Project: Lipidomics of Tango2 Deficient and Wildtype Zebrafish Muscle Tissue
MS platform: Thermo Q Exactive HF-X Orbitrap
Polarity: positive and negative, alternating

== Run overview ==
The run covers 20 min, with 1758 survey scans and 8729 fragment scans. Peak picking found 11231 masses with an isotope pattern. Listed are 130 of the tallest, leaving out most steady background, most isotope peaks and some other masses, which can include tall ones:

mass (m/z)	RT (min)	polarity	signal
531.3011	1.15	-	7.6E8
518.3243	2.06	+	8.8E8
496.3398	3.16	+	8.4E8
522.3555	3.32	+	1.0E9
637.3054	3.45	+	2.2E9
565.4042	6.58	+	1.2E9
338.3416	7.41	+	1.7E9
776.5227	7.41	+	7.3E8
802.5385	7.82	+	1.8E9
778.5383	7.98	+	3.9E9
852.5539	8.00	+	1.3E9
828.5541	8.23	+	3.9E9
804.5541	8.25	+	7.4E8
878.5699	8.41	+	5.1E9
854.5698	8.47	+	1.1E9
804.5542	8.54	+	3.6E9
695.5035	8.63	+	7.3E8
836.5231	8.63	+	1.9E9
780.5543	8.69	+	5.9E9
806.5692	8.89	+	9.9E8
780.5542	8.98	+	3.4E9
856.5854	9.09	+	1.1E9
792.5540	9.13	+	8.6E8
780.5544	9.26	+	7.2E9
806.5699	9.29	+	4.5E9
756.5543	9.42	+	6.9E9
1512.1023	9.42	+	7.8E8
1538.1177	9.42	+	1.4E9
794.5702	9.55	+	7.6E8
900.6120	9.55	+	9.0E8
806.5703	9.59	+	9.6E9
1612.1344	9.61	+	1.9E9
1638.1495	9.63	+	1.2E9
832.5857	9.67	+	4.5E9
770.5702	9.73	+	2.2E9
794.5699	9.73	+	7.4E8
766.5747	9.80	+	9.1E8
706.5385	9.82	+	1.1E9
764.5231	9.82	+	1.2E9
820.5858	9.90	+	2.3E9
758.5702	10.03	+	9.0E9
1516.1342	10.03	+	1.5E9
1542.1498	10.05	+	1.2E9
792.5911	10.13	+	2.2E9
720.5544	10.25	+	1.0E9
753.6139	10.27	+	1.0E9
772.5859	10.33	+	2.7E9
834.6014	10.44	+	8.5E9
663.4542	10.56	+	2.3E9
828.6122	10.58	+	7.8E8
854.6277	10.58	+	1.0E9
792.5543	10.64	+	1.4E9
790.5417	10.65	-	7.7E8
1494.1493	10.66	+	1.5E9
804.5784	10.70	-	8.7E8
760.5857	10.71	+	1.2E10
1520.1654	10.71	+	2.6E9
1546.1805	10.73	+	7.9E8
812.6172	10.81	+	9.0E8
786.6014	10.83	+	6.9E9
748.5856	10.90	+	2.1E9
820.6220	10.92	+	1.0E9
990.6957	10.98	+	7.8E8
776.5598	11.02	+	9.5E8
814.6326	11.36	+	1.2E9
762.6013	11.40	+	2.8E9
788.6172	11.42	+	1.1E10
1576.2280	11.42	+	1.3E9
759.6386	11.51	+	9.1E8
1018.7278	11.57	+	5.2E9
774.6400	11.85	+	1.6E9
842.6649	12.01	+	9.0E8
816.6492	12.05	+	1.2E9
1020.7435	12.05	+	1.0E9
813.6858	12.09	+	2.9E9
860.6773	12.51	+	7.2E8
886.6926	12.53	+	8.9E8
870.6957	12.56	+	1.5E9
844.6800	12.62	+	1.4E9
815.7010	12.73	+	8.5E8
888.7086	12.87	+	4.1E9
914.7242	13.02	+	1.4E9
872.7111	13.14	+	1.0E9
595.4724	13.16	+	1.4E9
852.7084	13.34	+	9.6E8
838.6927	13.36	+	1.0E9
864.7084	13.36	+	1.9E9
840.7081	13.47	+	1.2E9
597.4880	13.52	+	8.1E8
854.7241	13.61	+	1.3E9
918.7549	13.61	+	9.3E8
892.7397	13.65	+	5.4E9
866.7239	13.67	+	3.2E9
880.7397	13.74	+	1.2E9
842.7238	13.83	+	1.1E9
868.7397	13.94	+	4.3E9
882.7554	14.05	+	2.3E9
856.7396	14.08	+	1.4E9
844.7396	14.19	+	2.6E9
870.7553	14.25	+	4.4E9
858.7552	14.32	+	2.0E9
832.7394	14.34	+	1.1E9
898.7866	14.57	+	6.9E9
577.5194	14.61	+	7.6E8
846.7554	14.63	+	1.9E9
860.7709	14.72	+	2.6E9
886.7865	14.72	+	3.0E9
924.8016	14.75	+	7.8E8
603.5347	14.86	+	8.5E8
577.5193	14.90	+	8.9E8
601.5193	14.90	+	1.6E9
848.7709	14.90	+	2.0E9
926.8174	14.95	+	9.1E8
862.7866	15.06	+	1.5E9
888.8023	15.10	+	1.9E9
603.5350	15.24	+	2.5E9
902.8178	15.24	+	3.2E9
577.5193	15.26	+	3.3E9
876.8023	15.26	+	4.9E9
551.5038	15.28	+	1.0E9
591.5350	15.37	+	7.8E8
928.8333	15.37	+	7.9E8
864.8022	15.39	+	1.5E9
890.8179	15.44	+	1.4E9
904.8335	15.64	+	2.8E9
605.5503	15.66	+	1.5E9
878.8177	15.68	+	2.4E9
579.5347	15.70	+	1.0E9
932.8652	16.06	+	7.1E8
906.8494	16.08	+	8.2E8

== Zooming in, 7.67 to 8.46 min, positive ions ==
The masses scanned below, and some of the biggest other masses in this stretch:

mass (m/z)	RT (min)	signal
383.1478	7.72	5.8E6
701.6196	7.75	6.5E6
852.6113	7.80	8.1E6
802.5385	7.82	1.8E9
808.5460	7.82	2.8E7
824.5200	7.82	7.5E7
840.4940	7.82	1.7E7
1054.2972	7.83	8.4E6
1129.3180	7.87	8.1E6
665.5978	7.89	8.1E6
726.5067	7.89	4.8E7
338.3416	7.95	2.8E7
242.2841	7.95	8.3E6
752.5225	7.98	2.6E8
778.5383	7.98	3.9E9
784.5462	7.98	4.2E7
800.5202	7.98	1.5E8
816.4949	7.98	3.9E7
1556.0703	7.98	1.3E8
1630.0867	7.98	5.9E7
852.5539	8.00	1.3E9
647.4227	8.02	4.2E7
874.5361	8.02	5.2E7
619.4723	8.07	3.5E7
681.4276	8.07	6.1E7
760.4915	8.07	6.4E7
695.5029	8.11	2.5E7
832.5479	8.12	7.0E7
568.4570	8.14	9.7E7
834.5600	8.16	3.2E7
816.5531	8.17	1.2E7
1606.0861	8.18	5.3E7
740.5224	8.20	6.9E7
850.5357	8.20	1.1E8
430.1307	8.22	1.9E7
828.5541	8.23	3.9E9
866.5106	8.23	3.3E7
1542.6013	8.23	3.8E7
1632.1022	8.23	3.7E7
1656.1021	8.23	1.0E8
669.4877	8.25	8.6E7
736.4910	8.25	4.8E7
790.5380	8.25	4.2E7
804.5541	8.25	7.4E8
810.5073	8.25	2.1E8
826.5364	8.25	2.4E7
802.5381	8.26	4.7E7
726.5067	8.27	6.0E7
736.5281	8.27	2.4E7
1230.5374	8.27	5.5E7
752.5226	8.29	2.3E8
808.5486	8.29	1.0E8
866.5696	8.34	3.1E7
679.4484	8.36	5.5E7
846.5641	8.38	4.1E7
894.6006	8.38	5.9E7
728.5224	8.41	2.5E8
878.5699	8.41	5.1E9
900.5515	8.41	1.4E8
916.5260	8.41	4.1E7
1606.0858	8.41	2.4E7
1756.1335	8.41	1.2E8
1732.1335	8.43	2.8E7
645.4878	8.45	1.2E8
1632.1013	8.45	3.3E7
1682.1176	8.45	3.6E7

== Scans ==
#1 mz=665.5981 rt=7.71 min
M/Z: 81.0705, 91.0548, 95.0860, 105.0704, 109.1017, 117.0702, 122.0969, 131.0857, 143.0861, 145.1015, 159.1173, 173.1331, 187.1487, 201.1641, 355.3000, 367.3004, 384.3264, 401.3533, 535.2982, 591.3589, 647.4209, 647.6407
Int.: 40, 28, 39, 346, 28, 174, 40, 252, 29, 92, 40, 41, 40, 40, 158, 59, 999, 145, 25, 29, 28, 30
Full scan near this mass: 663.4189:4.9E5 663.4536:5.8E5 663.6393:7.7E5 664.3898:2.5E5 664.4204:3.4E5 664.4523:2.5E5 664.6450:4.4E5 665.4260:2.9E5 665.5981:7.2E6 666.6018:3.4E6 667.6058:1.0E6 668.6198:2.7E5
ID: Tentative composition C44H77N2O2+.
Fragment ions:
  401.3533 C26H45N2O+
  384.3264 C26H42NO+
  367.3004 C26H39O+
  355.3000 C25H39O+
  201.1641 C15H21+
  173.1331 C13H17+
  159.1173 C12H15+
  145.1015 C11H13+
  131.0857 C10H11+
  122.0969 C8H12N+
  117.0702 C9H9+
  105.0704 C8H9+
Candidates for C44H76N2O2 [M+H]+, with the chance of each:
  CCCCCCCCC=CCCCCCCCC(=O)NCc1cccc(CNC(=O)CCCCCCCC=CCCCCCCCC)c1: 10%
  CCCCCCCCC=CCCCCCCCC(=O)NCc1ccc(CNC(=O)CCCCCCCC=CCCCCCCCC)cc1: 5%
  not listed: 85%

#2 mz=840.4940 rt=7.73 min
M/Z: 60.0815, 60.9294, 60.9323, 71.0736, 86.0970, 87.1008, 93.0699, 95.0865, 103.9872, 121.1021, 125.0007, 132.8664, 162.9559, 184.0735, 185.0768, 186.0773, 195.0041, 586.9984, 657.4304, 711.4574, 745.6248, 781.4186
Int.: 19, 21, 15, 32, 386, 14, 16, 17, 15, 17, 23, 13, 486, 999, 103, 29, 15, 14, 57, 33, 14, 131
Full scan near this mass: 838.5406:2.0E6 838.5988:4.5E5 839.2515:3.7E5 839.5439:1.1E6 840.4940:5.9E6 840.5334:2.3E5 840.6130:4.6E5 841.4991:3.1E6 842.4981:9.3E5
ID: Likely the lipid PC 38:8 (C46H76NO8P, [M+K]+). This ion alone may not settle the call.
Fragment ions:
  162.9559 C2H5KO4P+
  86.0970 C5H12N+

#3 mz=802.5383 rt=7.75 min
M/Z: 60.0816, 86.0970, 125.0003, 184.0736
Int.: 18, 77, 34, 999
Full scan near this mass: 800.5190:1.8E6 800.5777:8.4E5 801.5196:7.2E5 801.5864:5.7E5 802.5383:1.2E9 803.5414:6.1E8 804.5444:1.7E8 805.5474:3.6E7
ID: Appears at about the same time as scan 2, and together they fit one molecule, C46H76NO8P, as [M+K]+ there and [M+H]+ here. So this ion is probably C46H77NO8P+.
Fragment ions:
  184.0736 C5H15NO4P+
  86.0970 C5H12N+

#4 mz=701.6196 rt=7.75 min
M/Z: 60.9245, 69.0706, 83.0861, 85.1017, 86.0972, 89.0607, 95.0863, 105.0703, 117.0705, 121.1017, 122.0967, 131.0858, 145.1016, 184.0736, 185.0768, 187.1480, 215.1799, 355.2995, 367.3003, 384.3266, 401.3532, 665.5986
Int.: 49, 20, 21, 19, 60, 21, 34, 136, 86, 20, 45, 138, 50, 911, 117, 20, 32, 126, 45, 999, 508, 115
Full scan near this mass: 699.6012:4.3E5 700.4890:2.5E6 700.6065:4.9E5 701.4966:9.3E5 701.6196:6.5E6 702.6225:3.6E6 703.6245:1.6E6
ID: Low-mass fragments fit 131.0858 C10H11+, 117.0705 C9H9+, 105.0703 C8H9+, 86.0972 C5H12N+.

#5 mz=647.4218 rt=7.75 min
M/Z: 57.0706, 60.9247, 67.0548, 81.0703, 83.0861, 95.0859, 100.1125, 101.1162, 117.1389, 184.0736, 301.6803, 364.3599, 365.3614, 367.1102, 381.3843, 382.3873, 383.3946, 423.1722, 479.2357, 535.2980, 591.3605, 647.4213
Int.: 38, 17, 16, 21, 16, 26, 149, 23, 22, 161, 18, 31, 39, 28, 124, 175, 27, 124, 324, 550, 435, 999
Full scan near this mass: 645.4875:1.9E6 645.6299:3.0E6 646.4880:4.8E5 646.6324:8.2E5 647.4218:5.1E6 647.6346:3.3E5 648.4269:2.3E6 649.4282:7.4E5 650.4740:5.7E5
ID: Mass differences fit C4H8 to 591.3605. Low-mass fragments fit 100.1125 C6H14N+, 57.0706 C4H9+.

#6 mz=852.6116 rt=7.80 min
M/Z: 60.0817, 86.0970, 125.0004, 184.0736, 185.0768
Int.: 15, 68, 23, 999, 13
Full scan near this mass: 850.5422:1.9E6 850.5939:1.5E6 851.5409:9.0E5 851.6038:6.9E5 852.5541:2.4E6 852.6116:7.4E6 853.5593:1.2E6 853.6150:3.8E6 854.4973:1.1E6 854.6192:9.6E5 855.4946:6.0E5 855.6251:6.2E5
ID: Likely the lipid PC 40:5;O (C48H86NO9P, [M+H]+).
Fragment ions:
  184.0736 C5H15NO4P+
  86.0970 C5H12N+

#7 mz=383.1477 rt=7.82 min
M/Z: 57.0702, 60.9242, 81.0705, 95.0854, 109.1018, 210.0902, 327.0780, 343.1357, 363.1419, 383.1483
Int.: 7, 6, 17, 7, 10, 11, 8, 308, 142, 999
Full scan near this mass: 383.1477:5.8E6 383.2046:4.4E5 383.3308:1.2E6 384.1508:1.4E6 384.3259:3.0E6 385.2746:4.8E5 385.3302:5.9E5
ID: Mass differences fit HF to 363.1419. Low-mass fragments fit 81.0705 C6H9+.

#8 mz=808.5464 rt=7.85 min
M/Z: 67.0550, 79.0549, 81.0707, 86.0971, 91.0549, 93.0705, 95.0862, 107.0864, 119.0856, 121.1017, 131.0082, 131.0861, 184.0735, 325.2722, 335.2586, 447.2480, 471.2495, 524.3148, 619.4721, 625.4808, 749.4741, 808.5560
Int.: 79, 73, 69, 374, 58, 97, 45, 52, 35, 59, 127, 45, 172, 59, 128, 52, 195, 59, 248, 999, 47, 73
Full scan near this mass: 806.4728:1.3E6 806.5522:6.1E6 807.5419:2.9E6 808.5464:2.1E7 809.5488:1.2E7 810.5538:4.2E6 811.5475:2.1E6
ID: Low-mass fragments fit 121.1017 C9H13+, 107.0864 C8H11+, 93.0705 C7H9+, 91.0549 C7H7+, 86.0971 C5H12N+, 81.0707 C6H9+, 79.0549 C6H7+, 67.0550 C5H7+.

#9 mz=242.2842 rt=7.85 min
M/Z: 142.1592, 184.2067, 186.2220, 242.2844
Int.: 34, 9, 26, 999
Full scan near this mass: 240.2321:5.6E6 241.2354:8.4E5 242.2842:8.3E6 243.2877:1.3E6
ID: [M]+ of C16H36N; best candidate, uncertain: Tetrabutylammonium, CCCC[N+](CCCC)(CCCC)CCCC. Likely class: Organonitrogen compounds.
Fragment ions:
  242.2844 C16H36N+ precursor
  186.2220 C12H28N+ (C4H8 lost)
  184.2067 C12H26N+ (C4H10 lost)
  142.1592 C9H20N+
Candidates for C16H36N [M]+, with the chance of each:
  Tetrabutylammonium, CCCC[N+](CCCC)(CCCC)CCCC: 54%
  not listed: 46%

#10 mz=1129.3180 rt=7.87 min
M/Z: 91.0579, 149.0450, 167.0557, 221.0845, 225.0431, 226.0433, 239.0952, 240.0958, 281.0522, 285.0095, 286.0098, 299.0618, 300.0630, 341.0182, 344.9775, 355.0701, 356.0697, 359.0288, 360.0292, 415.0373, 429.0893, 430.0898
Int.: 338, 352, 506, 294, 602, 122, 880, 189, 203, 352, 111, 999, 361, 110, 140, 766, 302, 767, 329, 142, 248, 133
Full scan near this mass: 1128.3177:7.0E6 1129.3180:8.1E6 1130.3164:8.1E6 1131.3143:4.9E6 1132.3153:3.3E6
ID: Low-mass fragments fit 149.0450 C5H9O5+.

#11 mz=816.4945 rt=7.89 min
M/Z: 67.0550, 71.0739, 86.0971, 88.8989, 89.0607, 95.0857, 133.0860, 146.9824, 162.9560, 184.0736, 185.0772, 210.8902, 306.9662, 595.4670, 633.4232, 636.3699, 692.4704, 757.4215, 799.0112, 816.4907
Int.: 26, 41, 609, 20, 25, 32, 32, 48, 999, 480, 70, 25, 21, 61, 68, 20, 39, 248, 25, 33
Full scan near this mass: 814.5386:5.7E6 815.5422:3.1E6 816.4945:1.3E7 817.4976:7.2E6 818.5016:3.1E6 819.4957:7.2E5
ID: Likely the lipid PC 36:6 (C44H76NO8P, [M+K]+). This ion alone may not settle the call.
Fragment ions:
  816.4907 C44H76KNO8P+ precursor
  757.4215 C41H67KO8P+ (C3H9N lost)
  162.9560 C2H5KO4P+
  86.0971 C5H12N+

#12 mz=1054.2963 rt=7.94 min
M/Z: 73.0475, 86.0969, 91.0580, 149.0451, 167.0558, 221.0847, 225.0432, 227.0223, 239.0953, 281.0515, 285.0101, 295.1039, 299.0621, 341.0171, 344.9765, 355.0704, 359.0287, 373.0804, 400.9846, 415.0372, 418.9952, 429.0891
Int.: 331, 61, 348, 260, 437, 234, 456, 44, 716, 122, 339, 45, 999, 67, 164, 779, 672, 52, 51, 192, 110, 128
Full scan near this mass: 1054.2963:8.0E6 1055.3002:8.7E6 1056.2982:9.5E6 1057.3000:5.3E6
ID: Low-mass fragments fit 149.0451 C5H9O5+, 86.0969 C5H12N+.

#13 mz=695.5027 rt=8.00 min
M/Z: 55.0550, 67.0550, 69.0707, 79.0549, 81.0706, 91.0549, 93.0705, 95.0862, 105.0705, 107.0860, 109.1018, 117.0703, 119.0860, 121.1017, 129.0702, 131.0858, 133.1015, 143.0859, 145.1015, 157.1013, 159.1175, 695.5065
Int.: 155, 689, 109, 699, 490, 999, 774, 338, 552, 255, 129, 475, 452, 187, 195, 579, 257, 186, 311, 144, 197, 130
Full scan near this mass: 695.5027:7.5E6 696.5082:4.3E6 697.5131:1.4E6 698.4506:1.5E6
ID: Tentative formulas, best first: C40H72O7P+, score 0.55; C47H67O4+, score 0.20. If right, neutral C40H71O7P, [M+H]+. If C40H72O7P+: assigned ions: 159.1175 C12H15+, 157.1013 C12H13+, 145.1015 C11H13+, 143.0859 C11H11+, 133.1015 C10H13+, 131.0858 C10H11+, 129.0702 C10H9+, 121.1017 C9H13+, 119.0860 C9H11+, 117.0703 C9H9+, 109.1018 C8H13+, 107.0860 C8H11+, 105.0705 C8H9+, 95.0862 C7H11+, 93.0705 C7H9+, 91.0549 C7H7+, 81.0706 C6H9+, 79.0549 C6H7+, 69.0707 C5H9+, 67.0550 C5H7+, 55.0550 C4H7+.

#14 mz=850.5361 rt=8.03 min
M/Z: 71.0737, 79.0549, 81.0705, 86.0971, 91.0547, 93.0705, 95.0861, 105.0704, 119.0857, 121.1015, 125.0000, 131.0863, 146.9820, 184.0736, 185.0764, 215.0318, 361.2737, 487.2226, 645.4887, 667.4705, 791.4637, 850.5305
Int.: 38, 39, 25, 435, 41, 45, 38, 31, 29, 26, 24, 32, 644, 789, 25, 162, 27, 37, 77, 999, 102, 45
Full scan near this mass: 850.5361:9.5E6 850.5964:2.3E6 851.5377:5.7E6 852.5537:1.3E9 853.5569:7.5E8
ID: C48H78NNaO8P+; most likely C48H78NO8P as [M+Na]+. No structure assigned. Likely class: Glycerophospholipids.
Fragment ions:
  850.5305 C48H78NNaO8P+ precursor
  791.4637 C45H69NaO8P+ (C3H9N lost)
  146.9820 C2H5NaO4P+
  93.0705 C7H9+
  91.0547 C7H7+
  86.0971 C5H12N+

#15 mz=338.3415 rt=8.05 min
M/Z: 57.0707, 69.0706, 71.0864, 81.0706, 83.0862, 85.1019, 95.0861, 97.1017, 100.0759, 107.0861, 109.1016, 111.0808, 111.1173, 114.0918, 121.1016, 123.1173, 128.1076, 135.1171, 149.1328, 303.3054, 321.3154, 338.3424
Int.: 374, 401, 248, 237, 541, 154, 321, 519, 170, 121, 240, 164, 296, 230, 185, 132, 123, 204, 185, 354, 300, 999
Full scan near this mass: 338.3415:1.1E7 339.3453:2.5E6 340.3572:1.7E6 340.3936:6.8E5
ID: C22H44NO+; most likely C22H43NO as [M+H]+. No structure assigned. Likely class: Fatty Acyls.
Fragment ions:
  338.3424 C22H44NO+ precursor
  321.3154 C22H41O+ (NH3 lost)
  303.3054 C22H39+ (H2O + NH3 lost)
  149.1328 C11H17+
  135.1171 C10H15+
  128.1076 C7H14NO+
  123.1173 C9H15+
  121.1016 C9H13+
  114.0918 C6H12NO+
  111.1173 C8H15+
  111.0808 C7H11O+
  109.1016 C8H13+
  107.0861 C8H11+
  100.0759 C5H10NO+
  97.1017 C7H13+
  95.0861 C7H11+
  85.1019 C6H13+
  83.0862 C6H11+
  81.0706 C6H9+
  71.0864 C5H11+
  69.0706 C5H9+
  57.0707 C4H9+

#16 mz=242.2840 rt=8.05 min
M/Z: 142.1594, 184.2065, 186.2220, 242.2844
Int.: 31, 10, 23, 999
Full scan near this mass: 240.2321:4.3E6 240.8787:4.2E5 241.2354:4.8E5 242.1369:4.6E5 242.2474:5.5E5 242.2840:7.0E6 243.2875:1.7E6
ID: [M]+ of C16H36N; best candidate, uncertain: Tetrabutylammonium, CCCC[N+](CCCC)(CCCC)CCCC.
Fragment ions:
  242.2844 C16H36N+ precursor
  186.2220 C12H28N+ (C4H8 lost)
  184.2065 C12H26N+ (C4H10 lost)
  142.1594 C9H20N+
Candidates for C16H36N [M]+, with the chance of each:
  Tetrabutylammonium, CCCC[N+](CCCC)(CCCC)CCCC: 54%
  not listed: 46%

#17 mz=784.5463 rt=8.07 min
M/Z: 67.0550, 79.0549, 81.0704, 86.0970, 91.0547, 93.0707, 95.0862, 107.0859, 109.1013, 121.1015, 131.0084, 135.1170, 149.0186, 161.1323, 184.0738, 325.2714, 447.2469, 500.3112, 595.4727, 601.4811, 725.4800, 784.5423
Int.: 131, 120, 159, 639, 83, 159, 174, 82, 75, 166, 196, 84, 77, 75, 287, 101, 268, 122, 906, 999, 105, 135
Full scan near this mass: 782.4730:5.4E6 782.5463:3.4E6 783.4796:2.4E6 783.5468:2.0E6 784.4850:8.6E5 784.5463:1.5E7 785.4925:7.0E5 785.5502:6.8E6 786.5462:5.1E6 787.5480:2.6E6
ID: Low-mass fragments fit 135.1170 C10H15+, 121.1015 C9H13+, 109.1013 C8H13+, 107.0859 C8H11+, 95.0862 C7H11+, 93.0707 C7H9+, 91.0547 C7H7+, 86.0970 C5H12N+, 81.0704 C6H9+, 79.0549 C6H7+, 67.0550 C5H7+.

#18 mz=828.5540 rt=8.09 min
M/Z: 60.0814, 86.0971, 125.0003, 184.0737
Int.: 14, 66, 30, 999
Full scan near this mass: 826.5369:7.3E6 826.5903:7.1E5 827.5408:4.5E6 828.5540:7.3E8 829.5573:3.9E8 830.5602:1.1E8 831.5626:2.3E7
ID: Appears at about the same time as scan 14, and together they fit one molecule, C48H78NO8P, as [M+Na]+ there and [M+H]+ here. Likely the lipid PC 40:9 (C48H78NO8P, [M+H]+).
Fragment ions:
  184.0737 C5H15NO4P+
  86.0971 C5H12N+

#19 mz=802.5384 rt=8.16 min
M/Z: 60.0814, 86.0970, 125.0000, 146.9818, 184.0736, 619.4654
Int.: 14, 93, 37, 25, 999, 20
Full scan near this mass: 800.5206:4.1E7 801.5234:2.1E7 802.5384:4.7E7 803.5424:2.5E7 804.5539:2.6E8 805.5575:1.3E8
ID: C46H77NO8P+; most likely C46H76NO8P as [M+H]+. No structure assigned. Likely class: Glycerophospholipids.
Fragment ions:
  184.0736 C5H15NO4P+
  86.0970 C5H12N+

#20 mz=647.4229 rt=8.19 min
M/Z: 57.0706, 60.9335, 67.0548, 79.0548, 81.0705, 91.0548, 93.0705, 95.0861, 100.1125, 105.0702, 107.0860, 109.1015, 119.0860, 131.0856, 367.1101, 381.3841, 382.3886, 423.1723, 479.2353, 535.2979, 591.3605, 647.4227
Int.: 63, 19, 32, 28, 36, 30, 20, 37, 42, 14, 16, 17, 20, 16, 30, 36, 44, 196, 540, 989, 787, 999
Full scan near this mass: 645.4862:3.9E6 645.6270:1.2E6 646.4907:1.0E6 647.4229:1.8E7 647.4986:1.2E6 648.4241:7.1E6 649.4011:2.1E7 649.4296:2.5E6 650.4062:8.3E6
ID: Tentative formulas, best first: C30H63O14+, score 0.73. If right, neutral C30H62O14, [M+H]+. If C30H63O14+: fragment formulas: 591.3605 C26H55O14+, 535.2979 C22H47O14+, 479.2353 C18H39O14+, 423.1723 C14H31O14+, 57.0706 C4H9+.

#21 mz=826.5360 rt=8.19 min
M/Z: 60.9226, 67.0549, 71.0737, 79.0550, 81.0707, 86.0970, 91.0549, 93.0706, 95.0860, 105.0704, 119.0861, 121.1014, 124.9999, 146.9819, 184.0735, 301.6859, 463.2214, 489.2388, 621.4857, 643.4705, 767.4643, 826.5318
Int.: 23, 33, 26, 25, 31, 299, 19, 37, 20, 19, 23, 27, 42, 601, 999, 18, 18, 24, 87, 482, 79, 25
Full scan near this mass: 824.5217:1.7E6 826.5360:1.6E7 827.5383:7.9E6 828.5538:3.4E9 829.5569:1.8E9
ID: Tentative composition C46H78NNaO8P+. Likely class: Glycerophospholipids.
Fragment ions:
  826.5318 C46H78NNaO8P+ precursor
  767.4643 C43H69NaO8P+ (C3H9N lost)
  146.9819 C2H5NaO4P+
  86.0970 C5H12N+

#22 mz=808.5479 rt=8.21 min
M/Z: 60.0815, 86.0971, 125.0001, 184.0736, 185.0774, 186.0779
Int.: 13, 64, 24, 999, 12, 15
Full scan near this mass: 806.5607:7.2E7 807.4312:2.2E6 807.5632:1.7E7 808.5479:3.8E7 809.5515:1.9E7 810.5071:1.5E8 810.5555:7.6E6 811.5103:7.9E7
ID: Tentative composition C45H79NO9P+.
Fragment ions:
  184.0736 C5H15NO4P+
  86.0971 C5H12N+

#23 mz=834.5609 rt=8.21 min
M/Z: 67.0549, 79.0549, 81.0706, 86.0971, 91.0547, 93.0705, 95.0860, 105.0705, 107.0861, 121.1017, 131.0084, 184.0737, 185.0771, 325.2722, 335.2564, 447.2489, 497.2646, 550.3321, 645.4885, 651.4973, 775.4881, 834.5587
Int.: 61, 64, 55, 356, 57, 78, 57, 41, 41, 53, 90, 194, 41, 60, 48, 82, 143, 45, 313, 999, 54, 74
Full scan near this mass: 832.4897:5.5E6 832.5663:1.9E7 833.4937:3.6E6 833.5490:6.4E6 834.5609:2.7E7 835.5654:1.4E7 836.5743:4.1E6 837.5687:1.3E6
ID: Low-mass fragments fit 121.1017 C9H13+, 95.0860 C7H11+, 93.0705 C7H9+, 91.0547 C7H7+, 86.0971 C5H12N+, 81.0706 C6H9+, 79.0549 C6H7+, 67.0549 C5H7+.

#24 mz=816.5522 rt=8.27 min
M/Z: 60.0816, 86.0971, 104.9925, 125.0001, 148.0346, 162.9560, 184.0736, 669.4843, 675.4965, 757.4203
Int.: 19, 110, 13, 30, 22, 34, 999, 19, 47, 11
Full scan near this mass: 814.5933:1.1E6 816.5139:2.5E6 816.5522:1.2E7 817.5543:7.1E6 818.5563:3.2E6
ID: Composition C47H79NO8P+; not identified further. Likely class: Glycerophospholipids. This scan alone may not settle the call.
Fragment ions:
  675.4965 C37H72O8P+
  184.0736 C5H15NO4P+
  86.0971 C5H12N+

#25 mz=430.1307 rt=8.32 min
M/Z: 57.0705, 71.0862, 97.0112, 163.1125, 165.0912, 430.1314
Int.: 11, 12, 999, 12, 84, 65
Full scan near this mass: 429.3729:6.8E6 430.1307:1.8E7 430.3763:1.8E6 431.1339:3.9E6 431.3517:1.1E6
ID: Tentative formulas, best first: C22H24NO6S+, score 0.11.

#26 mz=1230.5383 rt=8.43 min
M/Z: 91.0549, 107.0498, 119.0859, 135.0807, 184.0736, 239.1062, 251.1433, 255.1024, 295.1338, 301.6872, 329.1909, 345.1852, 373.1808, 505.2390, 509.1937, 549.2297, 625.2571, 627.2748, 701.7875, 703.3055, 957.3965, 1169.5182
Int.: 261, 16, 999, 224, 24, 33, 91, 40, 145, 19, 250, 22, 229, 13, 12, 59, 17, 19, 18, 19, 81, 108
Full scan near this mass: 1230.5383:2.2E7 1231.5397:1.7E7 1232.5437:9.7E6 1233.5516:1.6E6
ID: Tentative composition C79H76NO12+.
Fragment ions:
  373.1808 C25H25O3+
  329.1909 C24H25O+
  295.1338 C19H19O3+
  255.1024 C16H15O3+
  251.1433 C18H19O+
  135.0807 C9H11O+
  119.0859 C9H11+
  91.0549 C7H7+
Candidates for C79H72O12 [M+NH4]+, with the chance of each:
  CC(C)(c1ccccc1)c1ccc(OC(=O)Oc2ccc(C(C)(C)c3ccc(OC(=O)Oc4ccc(C(C)(C)c5ccc(OC(=O)Oc6ccc(C(C)(C)c7ccc(OC(=O)Oc8ccc(C(C)(C)c9ccccc9)cc8)cc7)cc6)cc5)cc4)cc3)cc2)cc1 (in silico): 13%
  not listed: 87%

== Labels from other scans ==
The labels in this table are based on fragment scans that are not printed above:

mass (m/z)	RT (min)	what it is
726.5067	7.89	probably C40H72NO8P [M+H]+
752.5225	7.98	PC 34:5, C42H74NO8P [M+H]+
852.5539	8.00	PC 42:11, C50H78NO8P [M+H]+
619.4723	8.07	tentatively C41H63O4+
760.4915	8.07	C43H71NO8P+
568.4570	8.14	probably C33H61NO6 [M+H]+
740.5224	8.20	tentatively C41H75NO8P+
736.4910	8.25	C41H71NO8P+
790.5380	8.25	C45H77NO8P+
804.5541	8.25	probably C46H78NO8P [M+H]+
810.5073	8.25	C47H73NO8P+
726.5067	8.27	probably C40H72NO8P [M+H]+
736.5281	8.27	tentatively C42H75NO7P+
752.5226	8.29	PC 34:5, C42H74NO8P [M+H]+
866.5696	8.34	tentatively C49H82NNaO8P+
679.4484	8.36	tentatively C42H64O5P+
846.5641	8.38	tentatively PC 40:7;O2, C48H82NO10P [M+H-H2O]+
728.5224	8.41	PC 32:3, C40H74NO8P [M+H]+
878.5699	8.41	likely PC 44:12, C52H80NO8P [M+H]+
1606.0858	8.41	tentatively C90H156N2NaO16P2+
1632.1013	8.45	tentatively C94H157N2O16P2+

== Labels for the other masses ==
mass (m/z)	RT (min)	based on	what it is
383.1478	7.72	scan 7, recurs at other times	unassigned (perhaps background, or a peak's tail)
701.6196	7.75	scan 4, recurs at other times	unassigned (perhaps background, or a peak's tail)
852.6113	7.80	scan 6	likely PC 40:5;O, C48H86NO9P [M+H]+
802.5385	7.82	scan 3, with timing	probably [M+H]+ of the molecule that gives 840.4940 (likely PC 38:8)
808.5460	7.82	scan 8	unassigned
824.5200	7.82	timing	probably [M+Na]+ of the molecule that gives 840.4940 (likely PC 38:8)
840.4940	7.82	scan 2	likely PC 38:8, C46H76NO8P [M+K]+
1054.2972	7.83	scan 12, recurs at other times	unassigned (perhaps background, or a peak's tail)
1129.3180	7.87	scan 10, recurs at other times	unassigned (perhaps background, or a peak's tail)
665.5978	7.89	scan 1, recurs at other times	tentatively C44H77N2O2+ (perhaps background, or a peak's tail)
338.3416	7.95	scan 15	probably C22H43NO [M+H]+
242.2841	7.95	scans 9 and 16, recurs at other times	tentatively Tetrabutylammonium, C16H36N [M]+, usually a lab contaminant (perhaps background, or a peak's tail)
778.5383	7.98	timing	probably [M+H]+ of the molecule that gives 816.4949 (likely PC 36:6)
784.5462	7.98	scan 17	unassigned
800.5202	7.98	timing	probably [M+Na]+ of the molecule that gives 816.4949 (likely PC 36:6)
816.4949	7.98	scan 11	likely PC 36:6, C44H76NO8P [M+K]+
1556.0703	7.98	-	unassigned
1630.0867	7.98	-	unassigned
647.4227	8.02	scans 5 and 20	unassigned
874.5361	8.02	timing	probably [M+Na]+ of the molecule that gives 852.5539 (PC 42:11)
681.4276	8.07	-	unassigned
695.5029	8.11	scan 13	unassigned
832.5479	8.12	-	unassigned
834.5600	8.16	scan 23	unassigned
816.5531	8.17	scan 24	probably C47H79NO8P+
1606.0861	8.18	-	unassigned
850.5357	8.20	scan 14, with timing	probably [M+Na]+ of the molecule that gives 828.5541 (likely PC 40:9)
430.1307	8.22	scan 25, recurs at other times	unassigned (perhaps background, or a peak's tail)
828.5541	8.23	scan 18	likely PC 40:9, C48H78NO8P [M+H]+
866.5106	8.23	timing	probably [M+K]+ of the molecule that gives 828.5541 (likely PC 40:9)
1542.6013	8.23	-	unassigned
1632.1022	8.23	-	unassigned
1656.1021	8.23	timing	probably [2M+H]+ of the molecule that gives 828.5541 (likely PC 40:9)
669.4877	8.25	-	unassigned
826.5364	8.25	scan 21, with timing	probably [M+Na]+ of the molecule that gives 804.5541 (C46H78NO8P)
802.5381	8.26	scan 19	probably C46H76NO8P [M+H]+
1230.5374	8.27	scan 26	tentatively C79H76NO12+
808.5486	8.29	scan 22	tentatively C45H79NO9P+
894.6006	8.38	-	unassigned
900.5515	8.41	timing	probably [M+Na]+ of the molecule that gives 878.5699 (likely PC 44:12)
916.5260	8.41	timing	probably [M+K]+ of the molecule that gives 878.5699 (likely PC 44:12)
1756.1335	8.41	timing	probably [2M+H]+ of the molecule that gives 878.5699 (likely PC 44:12)
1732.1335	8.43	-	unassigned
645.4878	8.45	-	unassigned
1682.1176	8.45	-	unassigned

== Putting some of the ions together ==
- At 7.82 min, 3 masses probably come from one molecule, likely PC 38:8 (C46H76NO8P): 840.4940 [M+K]+, 802.5385 [M+H]+ and 824.5200 [M+Na]+.
- At 7.98 min, 3 masses probably come from one molecule, likely PC 36:6 (C44H76NO8P): 816.4949 [M+K]+, 778.5383 [M+H]+ and 800.5202 [M+Na]+.
- At 8.00 min, 2 masses probably come from one molecule, PC 42:11 (C50H78NO8P): 852.5539 [M+H]+ and 874.5361 [M+Na]+.
- At 8.23 min, 4 masses probably come from one molecule, likely PC 40:9 (C48H78NO8P): 828.5541 [M+H]+, 850.5357 [M+Na]+, 866.5106 [M+K]+ and 1656.1021 [2M+H]+.
- At 8.25 min, 2 masses probably come from one molecule, C46H78NO8P: 804.5541 [M+H]+ and 826.5364 [M+Na]+.
- At 8.41 min, 4 masses probably come from one molecule, likely PC 44:12 (C52H80NO8P): 878.5699 [M+H]+, 900.5515 [M+Na]+, 916.5260 [M+K]+ and 1756.1335 [2M+H]+.